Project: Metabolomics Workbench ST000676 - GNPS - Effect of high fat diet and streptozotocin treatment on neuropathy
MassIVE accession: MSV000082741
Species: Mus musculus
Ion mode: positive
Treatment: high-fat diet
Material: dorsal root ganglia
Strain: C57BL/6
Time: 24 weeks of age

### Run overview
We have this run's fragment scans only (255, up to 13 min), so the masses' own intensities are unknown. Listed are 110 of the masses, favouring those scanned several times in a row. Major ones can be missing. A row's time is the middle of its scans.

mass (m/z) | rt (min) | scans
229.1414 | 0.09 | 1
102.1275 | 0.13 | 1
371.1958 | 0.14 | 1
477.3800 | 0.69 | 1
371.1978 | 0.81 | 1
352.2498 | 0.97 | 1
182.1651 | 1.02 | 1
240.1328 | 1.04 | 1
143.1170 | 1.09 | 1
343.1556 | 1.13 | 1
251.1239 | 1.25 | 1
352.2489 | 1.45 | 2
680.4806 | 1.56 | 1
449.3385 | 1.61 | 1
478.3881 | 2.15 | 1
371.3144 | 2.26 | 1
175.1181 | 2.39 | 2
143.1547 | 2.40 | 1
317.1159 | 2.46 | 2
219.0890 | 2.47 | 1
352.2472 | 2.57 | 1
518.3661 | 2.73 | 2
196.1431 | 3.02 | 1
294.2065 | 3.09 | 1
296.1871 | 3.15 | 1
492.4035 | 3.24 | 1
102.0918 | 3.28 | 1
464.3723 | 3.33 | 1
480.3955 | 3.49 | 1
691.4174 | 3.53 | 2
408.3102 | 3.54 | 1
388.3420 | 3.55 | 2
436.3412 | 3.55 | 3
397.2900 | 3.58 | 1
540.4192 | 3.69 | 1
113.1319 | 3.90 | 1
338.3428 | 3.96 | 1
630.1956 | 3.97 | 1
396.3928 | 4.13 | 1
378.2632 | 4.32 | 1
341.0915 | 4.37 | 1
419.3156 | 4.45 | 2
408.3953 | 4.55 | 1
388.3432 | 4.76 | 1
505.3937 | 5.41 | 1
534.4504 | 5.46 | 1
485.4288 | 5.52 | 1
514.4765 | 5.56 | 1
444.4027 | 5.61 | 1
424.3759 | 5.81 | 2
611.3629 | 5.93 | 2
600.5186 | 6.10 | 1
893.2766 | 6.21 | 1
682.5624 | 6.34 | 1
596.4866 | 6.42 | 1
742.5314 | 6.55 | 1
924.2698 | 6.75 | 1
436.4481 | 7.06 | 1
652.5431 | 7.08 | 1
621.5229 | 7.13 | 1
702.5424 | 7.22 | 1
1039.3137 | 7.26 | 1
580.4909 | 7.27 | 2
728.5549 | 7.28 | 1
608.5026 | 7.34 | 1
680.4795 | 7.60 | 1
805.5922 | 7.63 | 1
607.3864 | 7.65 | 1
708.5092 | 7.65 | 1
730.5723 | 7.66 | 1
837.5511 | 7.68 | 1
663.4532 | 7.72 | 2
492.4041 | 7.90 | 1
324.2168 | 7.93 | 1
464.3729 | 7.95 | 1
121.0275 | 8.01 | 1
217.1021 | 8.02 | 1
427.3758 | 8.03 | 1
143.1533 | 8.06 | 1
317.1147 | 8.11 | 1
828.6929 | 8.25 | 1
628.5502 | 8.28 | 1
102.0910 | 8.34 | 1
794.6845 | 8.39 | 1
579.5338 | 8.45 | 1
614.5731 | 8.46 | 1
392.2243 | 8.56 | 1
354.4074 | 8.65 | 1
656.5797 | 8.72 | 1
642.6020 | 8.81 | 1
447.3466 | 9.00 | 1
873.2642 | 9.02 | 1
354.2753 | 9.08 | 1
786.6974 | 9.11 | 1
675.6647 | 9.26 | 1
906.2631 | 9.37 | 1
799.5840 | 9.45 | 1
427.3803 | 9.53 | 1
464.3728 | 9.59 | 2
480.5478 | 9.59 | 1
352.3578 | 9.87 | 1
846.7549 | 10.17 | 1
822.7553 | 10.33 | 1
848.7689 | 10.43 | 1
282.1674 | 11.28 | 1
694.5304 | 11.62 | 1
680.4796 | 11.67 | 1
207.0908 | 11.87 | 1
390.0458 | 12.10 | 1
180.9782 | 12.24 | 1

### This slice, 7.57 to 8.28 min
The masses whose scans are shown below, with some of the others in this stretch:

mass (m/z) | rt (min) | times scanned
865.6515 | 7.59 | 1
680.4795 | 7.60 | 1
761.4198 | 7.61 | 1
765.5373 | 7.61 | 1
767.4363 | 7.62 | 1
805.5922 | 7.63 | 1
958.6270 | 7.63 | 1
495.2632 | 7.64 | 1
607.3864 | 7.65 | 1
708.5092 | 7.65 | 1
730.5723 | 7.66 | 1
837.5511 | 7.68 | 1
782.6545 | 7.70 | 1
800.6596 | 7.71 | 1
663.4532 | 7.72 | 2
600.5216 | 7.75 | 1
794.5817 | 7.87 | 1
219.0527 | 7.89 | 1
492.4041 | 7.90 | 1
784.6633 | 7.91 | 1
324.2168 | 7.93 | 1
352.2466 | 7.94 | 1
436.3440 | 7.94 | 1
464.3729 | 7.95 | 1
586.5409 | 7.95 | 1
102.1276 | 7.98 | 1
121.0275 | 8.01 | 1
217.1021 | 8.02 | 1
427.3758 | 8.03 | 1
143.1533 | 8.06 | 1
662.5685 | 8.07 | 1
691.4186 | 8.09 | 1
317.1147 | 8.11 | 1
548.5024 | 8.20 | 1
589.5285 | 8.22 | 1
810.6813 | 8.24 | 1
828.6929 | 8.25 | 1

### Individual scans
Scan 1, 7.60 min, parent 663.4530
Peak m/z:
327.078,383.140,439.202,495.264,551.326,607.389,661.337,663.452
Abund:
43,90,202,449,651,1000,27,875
Putatively Tris(2,4-di-tert-butylphenyl)phosphate (C42H63O4P, [M+H]+): CC(C)(C)c1ccc(OP(=O)(Oc2ccc(C(C)(C)C)cc2C(C)(C)C)Oc2ccc(C(C)(C)C)cc2C(C)(C)C)c(C(C)(C)C)c1. Belongs to Organic acids and derivatives / Organic phosphoric acids and derivatives.
Peak formulas, by exact mass: 383.140 = C22H24O4P+; 439.202 = C26H32O4P+; 495.264 = C30H40O4P+ loss of C12H24; 551.326 = C34H48O4P+ loss of C8H16; 607.389 = C38H56O4P+ loss of C4H8; 663.452 = C42H64O4P+ (precursor)

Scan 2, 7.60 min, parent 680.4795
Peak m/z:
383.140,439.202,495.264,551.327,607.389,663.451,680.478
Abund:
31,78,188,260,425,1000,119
Tentatively Tris(2,4-di-tert-butylphenyl)phosphate, CC(C)(C)c1ccc(OP(=O)(Oc2ccc(C(C)(C)C)cc2C(C)(C)C)Oc2ccc(C(C)(C)C)cc2C(C)(C)C)c(C(C)(C)C)c1 (C42H63O4P, [M+NH4]+). (p = 0.61). Class: Organic phosphoric acids and derivatives.
Possible structures for C42H63O4P [M+NH4]+ (probability): Tris(2,4-di-tert-butylphenyl)phosphate, CC(C)(C)c1ccc(OP(=O)(Oc2ccc(C(C)(C)C)cc2C(C)(C)C)Oc2ccc(C(C)(C)C)cc2C(C)(C)C)c(C(C)(C)C)c1 0.61; tris(3,5-ditert-butylphenyl) phosphate, CC(C)(C)c1cc(OP(=O)(Oc2cc(C(C)(C)C)cc(C(C)(C)C)c2)Oc2cc(C(C)(C)C)cc(C(C)(C)C)c2)cc(C(C)(C)C)c1 0.04; not listed 0.35
Peak formulas, by exact mass: 439.202 = C26H32O4P+; 495.264 = C30H40O4P+ loss of C12H27N; 551.327 = C34H48O4P+ loss of C8H19N; 607.389 = C38H56O4P+ loss of C4H11N; 663.451 = C42H64O4P+ loss of NH3; 680.478 = C42H67NO4P+ (precursor)

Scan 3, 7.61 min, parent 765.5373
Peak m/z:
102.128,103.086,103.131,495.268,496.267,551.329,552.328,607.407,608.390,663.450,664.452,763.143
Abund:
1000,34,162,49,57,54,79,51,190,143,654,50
Tentative composition C44H78O8P+. This ion alone may not settle the call.

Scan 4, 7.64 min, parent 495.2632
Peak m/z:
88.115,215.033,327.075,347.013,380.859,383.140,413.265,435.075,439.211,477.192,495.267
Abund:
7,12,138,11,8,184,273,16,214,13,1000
Tentative composition C30H40O4P+. This scan alone may not settle the call.

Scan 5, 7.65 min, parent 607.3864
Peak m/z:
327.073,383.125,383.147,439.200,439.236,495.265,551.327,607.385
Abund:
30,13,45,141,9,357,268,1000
Likely formula C38H55O4P ([M+H]+, ion C38H56O4P+). (p = 0.72).
Possible structures for C38H55O4P [M+H]+ (probability): CC(C)(C)c1ccc(OP(=O)(Oc2ccc(C(C)(C)C)cc2C(C)(C)C)Oc2ccc(C(C)(C)C)cc2C(C)(C)C)cc1 (in silico) 0.12; (2-tert-butylphenyl) bis(2,4-ditert-butylphenyl) phosphate, CC(C)(C)c1ccc(OP(=O)(Oc2ccccc2C(C)(C)C)Oc2ccc(C(C)(C)C)cc2C(C)(C)C)c(C(C)(C)C)c1 0.04; CC(C)(C)CC(C)(C)c1ccc(OP(=O)(Oc2ccc(C(C)(C)C)cc2)Oc2ccc(C(C)(C)CC(C)(C)C)cc2)cc1 (in silico) 0.03; not listed 0.81
Peak formulas, by exact mass: 439.200 = C26H32O4P+ loss of C12H24; 495.265 = C30H40O4P+ loss of C8H16; 551.327 = C34H48O4P+ loss of C4H8; 607.385 = C38H56O4P+ (precursor)

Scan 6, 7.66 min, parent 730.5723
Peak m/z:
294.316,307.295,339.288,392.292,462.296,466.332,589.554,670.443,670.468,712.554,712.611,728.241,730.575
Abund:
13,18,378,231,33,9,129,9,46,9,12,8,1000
Likely formula C41H80NO7P ([M+H]+, ion C41H81NO7P+). (p = 1.00). Class: Glycerophospholipids.
Peak formulas, by exact mass: 339.288 = C21H39O3+; 462.296 = C23H45NO6P+; 589.554 = C39H73O3+ loss of C2H8NO4P; 730.575 = C41H81NO7P+ (precursor)

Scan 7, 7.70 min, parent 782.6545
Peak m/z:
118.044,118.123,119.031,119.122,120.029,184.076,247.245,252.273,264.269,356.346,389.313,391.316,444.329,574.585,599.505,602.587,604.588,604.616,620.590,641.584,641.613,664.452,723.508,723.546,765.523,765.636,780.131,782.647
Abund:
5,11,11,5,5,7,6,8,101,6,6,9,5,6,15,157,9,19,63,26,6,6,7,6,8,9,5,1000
A weak lead: HexCer 40:2;O2, C46H87NO8, [M+H]+. (p = 0.60).
Peak formulas, by exact mass: 118.123 = C6H16NO+; 184.076 = C12H10NO+; 264.269 = C18H34N+; 602.587 = C40H76NO2+ loss of C6H12O6; 641.584 = C43H77O3+; 641.613 = C40H81O5+ loss of C6H7NO3; 782.647 = C46H88NO8+ (precursor)

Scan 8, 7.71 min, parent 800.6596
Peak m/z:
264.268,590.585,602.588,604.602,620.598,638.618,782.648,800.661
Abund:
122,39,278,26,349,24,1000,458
Likely formula C46H89NO9 ([M+H]+, ion C46H90NO9+). (p = 1.00). Class: Fatty Acyls.
Peak formulas, by exact mass: 264.268 = C18H34N+; 602.588 = C40H76NO2+ loss of C6H14O7; 620.598 = C40H78NO3+ loss of C6H12O6; 782.648 = C46H88NO8+ loss of H2O; 800.661 = C46H90NO9+ (precursor)

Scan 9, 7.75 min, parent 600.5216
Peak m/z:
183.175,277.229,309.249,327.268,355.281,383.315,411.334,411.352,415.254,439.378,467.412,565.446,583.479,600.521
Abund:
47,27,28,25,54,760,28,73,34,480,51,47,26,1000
triacylglycerol; TG 32:0; C35H66O6; [M+NH4]+.
Peak formulas, by exact mass: 183.175 = C12H23O+; 355.281 = C21H39O4+; 383.315 = C23H43O4+; 439.378 = C27H51O4+ loss of C8H19NO2; 600.521 = C35H70NO6+ (precursor)

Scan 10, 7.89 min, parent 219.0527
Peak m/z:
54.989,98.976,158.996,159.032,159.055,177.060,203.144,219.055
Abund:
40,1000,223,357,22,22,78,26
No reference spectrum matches. Ranked ion formulas (unconfirmed): C8H12ClN2O3+ 0.11. Precursor loses C2H4O2 to 159.032.

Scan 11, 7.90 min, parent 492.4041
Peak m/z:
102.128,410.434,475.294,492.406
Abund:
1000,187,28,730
Tentative composition C30H54NO4+. This scan alone may not settle the call. (p = 0.76)

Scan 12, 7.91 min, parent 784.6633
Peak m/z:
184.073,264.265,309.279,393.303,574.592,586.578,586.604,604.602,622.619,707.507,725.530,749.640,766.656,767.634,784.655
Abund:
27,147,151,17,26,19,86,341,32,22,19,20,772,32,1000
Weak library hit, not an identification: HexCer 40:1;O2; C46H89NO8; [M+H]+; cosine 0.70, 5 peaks. No formula scored well. Precursor loses H2O to 766.656, C6H12O6 to 604.602.

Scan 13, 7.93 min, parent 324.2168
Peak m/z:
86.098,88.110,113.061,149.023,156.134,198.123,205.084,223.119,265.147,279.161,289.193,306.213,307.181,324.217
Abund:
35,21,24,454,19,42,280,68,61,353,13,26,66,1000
Tentative composition C18H30NO4+. This scan alone may not settle the call. (p = 0.88).
Peak formulas, by exact mass: 86.098 = C5H12N+; 88.110 = C5H14N+; 113.061 = C6H9O2+; 149.023 = C8H5O3+; 279.161 = C16H23O4+ loss of C2H7N; 324.217 = C18H30NO4+ (precursor)

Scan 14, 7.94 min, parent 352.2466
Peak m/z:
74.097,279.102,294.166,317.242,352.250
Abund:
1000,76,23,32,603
Ion formula C20H34NO4+; adduct and structure open. (p = 0.95).
Peak formulas, by exact mass: 74.097 = C4H12N+; 352.250 = C20H34NO4+ (precursor)

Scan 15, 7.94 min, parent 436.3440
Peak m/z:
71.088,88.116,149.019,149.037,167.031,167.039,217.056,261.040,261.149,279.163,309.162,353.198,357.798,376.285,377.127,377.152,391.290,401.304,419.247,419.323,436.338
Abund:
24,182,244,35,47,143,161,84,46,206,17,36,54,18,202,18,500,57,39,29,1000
Tentative composition C26H46NO4+. This scan alone may not settle the call.

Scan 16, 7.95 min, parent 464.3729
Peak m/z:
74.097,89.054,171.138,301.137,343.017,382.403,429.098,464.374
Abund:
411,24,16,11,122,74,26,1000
Tentative composition C28H50NO4+. This scan alone may not settle the call. (p = 0.73).
Peak formulas, by exact mass: 74.097 = C4H12N+; 464.374 = C28H50NO4+ (precursor)

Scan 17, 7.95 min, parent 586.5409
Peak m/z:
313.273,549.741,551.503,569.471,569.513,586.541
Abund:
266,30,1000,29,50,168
Level 3: DG 16:0_16:0 | C35H68O5 | [M+NH4]+.
Peak formulas, by exact mass: 313.273 = C19H37O3+; 551.503 = C35H67O4+ loss of H2O + NH3; 569.513 = C35H69O5+ loss of NH3; 586.541 = C35H72NO5+ (precursor)

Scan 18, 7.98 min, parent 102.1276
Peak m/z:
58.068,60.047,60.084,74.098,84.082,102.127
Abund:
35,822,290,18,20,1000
Tentative composition C6H16N+.

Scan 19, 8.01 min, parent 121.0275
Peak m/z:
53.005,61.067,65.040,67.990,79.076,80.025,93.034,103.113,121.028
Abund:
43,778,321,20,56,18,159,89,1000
Likely formula C7H4O2 ([M+H]+, ion C7H5O2+).

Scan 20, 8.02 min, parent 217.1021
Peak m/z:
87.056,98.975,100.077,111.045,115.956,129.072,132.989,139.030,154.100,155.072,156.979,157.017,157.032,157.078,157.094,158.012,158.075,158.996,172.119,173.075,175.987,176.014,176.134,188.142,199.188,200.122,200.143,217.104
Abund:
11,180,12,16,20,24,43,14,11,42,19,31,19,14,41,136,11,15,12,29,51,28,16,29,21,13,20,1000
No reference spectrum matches. No formula scored well. Low-mass fragments fit 111.045 C6H7O2+, 100.077 C5H10NO+, 87.056 C3H7N2O+.

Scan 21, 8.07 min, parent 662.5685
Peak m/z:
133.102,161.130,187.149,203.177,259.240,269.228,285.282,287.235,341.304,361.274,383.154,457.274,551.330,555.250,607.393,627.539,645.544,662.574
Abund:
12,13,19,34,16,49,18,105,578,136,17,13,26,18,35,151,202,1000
DG 18:0_20:4, C41H72O5, [M+NH4]+; diacylglycerol by its class-specific fragments.
Peak formulas, by exact mass: 269.228 = C20H29+; 287.235 = C20H31O+; 341.304 = C21H41O3+; 361.274 = C23H37O3+; 627.539 = C41H71O4+ loss of H2O + NH3; 645.544 = C41H73O5+ loss of NH3; 662.574 = C41H76NO5+ (precursor)

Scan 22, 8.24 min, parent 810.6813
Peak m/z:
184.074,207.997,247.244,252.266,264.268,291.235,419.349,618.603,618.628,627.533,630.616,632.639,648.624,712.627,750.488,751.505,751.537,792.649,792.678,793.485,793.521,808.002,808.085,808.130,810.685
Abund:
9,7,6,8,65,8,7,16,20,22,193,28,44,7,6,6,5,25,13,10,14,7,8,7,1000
HexCer 18:1;O2/24:1, C48H91NO8, [M+H]+; hexosylceramide by its class-specific fragments.
Peak formulas, by exact mass: 252.266 = C17H34N+; 264.268 = C18H34N+; 630.616 = C42H80NO2+ loss of C6H12O6; 632.639 = C42H82NO2+ loss of C6H10O6; 648.624 = C42H82NO3+ loss of C6H10O5; 792.678 = C48H90NO7+ loss of H2O; 810.685 = C48H92NO8+ (precursor)

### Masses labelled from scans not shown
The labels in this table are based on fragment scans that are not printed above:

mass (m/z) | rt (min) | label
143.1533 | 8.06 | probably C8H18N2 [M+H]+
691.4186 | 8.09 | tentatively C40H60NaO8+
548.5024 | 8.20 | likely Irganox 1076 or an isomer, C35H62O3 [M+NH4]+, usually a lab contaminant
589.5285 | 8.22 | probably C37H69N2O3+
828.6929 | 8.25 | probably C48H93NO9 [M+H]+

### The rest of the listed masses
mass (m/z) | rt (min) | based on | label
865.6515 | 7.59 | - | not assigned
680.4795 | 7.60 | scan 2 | tentatively Tris(2,4-di-tert-butylphenyl)phosphate, C42H63O4P [M+NH4]+, usually a lab contaminant
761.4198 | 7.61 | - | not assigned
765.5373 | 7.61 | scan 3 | tentatively C44H78O8P+
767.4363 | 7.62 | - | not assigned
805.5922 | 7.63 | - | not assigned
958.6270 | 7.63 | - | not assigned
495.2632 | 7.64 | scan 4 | tentatively C30H40O4P+
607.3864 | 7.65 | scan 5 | probably C38H55O4P [M+H]+
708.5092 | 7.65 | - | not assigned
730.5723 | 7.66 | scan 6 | probably C41H80NO7P [M+H]+
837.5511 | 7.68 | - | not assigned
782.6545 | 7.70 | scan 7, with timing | tentatively HexCer 40:2;O2, C46H87NO8 [M+H]+, though it may just be [M+H-H2O]+ of the molecule that gives 800.6596 (C46H89NO9)
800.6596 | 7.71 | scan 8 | probably C46H89NO9 [M+H]+
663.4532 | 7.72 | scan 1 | putatively Tris(2,4-di-tert-butylphenyl)phosphate, C42H63O4P [M+H]+, usually a lab contaminant
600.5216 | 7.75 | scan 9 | TG 32:0, C35H66O6 [M+NH4]+
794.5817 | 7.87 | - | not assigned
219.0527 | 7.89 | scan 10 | not assigned
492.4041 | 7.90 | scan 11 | tentatively C30H54NO4+
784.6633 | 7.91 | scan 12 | not assigned
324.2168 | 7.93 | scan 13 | tentatively C18H30NO4+
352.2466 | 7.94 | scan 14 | C20H34NO4+
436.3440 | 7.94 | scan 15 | tentatively C26H46NO4+
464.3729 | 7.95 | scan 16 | tentatively C28H50NO4+
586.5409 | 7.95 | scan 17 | DG 16:0_16:0, C35H68O5 [M+NH4]+
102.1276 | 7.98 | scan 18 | tentatively C6H16N+
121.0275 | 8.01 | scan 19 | probably C7H4O2 [M+H]+
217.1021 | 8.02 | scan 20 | not assigned
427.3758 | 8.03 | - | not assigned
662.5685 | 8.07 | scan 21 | DG 18:0_20:4, C41H72O5 [M+NH4]+
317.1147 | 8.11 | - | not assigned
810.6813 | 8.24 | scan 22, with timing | HexCer 18:1;O2/24:1, C48H91NO8 [M+H]+, though it may just be [M+H-H2O]+ of the molecule that gives 828.6929 (C48H93NO9)